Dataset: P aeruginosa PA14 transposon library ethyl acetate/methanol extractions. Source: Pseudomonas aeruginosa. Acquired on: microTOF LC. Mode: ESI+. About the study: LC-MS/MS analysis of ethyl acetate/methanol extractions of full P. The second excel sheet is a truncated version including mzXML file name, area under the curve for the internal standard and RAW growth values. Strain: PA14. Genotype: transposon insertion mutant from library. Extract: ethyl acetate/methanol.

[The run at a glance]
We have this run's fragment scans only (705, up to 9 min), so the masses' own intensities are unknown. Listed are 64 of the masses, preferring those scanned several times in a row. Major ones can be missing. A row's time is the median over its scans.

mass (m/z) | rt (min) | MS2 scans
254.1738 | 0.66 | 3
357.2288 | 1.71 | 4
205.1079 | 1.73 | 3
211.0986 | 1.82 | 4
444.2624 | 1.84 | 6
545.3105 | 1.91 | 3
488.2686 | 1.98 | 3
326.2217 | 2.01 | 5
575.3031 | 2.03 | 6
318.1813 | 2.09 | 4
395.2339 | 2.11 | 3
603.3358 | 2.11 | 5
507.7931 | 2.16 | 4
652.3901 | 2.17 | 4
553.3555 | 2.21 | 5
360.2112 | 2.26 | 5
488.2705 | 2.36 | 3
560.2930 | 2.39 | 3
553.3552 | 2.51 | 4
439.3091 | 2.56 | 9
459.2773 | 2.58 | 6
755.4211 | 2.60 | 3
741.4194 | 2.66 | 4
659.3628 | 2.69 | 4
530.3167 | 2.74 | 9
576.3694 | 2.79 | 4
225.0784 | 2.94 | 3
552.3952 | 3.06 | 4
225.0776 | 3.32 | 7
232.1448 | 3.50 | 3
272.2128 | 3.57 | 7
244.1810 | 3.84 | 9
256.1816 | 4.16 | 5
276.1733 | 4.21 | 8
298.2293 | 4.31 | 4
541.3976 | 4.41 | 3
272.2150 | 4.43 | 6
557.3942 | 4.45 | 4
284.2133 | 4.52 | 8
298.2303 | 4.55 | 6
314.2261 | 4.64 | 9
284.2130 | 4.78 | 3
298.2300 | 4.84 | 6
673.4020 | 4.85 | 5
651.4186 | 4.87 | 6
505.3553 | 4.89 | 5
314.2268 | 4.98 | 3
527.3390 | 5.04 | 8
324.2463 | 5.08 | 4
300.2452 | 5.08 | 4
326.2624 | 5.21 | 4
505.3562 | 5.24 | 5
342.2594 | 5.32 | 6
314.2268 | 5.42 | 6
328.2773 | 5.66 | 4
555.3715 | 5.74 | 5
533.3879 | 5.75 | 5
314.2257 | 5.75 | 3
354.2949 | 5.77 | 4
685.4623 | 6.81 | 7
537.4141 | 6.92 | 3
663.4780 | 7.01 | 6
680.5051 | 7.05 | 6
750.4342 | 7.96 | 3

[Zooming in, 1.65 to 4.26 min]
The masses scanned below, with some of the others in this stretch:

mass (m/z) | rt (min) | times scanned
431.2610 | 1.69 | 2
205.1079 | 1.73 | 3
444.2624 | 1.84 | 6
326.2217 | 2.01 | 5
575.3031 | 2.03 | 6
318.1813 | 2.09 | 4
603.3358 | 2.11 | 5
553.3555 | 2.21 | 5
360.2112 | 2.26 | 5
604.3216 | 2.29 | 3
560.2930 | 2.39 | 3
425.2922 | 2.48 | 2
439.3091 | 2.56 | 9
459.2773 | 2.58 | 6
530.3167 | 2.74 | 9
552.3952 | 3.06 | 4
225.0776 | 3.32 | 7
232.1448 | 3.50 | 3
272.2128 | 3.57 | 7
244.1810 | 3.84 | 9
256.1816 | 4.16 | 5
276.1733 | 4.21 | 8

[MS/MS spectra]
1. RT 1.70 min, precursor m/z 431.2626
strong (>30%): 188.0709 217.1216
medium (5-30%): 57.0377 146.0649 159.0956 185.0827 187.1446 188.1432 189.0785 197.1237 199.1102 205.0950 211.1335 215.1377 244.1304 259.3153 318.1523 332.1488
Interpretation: Ion formula probably C18H35N6O6+. Another ion of the same compound would help confirm this.
Peak formulas, by exact mass:
- 187.1446 C9H19N2O2+
- 188.0709 C11H10NO2+
- 188.1432 C13H18N+
- 197.1237 C5H17N4O4+
- 211.1335 C12H19O3+
- 215.1377 C10H19N2O3+

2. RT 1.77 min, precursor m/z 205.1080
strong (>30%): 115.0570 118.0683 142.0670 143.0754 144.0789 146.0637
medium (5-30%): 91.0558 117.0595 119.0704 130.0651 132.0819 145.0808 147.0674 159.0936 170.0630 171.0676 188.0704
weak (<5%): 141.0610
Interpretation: Reads as calcium adduct ion (CaC6H19N3O2+).

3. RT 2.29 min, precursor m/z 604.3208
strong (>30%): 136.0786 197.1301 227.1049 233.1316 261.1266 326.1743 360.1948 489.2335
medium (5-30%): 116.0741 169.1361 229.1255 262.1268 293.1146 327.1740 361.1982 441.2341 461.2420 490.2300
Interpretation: [M+H]+ of C29H42N6O8; probably CC(C)C(N)C(=O)N1CCCC1C(=O)NC(Cc1ccc(O)cc1)C(=O)N1CCCC1C(=O)NC(CCC(N)=O)C(=O)O or a near isomer. Likely class: Polypeptides. The selected precursor is its M+1 isotope peak.

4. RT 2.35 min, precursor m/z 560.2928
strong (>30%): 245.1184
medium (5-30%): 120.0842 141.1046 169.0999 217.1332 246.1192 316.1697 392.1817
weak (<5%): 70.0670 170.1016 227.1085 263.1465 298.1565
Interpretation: Ion C24H42N5O10+, likely [M+H]+ of C24H41N5O10; structure open. Likely class: Polypeptides. A better scan would help confirm this.
Structure candidates for C24H41N5O10 [M+H]+, most likely first:
- CCC(C)C(NC(=O)C(CCC(=O)O)NC(=O)C(N)C(C)O)C(=O)N1CCCC1C(=O)NC(C(=O)O)C(C)O (in silico) 10%
- CC(C)CC(NC(=O)C(CCC(=O)O)NC(=O)C(N)C(C)O)C(=O)N1CCCC1C(=O)NC(C(=O)O)C(C)O (in silico) 6%
- none of these 84%
Peak formulas, by exact mass:
- 169.0999 C13H13+
- 217.1332 C13H17N2O+
- 245.1184 C15H17O3+
- 316.1697 C10H26N3O8+

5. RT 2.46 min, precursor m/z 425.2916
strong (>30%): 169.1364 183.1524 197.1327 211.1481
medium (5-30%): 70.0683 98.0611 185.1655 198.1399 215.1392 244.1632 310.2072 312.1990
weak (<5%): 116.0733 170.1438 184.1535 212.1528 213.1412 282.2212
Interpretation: Ion formula probably C24H41O6+. The call may need more than this one scan.
Peak formulas, by exact mass:
- 197.1327 C15H17+
- 211.1481 C16H19+

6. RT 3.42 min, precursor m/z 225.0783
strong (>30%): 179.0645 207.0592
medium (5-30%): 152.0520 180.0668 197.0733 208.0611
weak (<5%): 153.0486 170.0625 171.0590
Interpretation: Ion formula probably C12H9N4O+. Much of the strong signal is not assigned to this ion.

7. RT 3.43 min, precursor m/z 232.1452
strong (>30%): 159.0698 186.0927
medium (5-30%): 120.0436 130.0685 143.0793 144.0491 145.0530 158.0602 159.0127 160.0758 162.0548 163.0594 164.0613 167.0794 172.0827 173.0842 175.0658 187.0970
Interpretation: Reads as calcium adduct ion (CaC9H24N2O2+).

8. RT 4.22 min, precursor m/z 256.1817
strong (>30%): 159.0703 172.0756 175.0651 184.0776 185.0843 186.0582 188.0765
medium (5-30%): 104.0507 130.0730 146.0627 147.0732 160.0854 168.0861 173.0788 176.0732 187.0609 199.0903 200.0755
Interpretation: Reads as calcium adduct ion (CaC12H28N2O+). A better scan would help confirm this.

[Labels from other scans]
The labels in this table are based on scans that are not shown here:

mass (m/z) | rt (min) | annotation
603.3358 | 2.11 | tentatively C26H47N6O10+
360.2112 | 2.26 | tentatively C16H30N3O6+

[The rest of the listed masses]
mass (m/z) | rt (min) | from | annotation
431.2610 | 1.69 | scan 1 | tentatively C18H35N6O6+
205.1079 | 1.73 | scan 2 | probably a calcium adduct ion
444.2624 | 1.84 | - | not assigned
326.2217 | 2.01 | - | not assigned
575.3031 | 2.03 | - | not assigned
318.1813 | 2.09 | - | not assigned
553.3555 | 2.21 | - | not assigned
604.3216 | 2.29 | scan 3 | perhaps an isotope peak of C29H43N6O8+
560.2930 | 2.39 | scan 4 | probably C24H41N5O10 [M+H]+
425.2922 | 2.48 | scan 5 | tentatively C24H41O6+
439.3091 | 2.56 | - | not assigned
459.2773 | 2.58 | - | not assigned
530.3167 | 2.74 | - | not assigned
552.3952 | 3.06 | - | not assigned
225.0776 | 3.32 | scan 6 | tentatively C12H9N4O+ (the spectrum may be mixed)
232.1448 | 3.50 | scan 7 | probably a calcium adduct ion
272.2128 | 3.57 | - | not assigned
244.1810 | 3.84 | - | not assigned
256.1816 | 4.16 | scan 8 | probably a calcium adduct ion
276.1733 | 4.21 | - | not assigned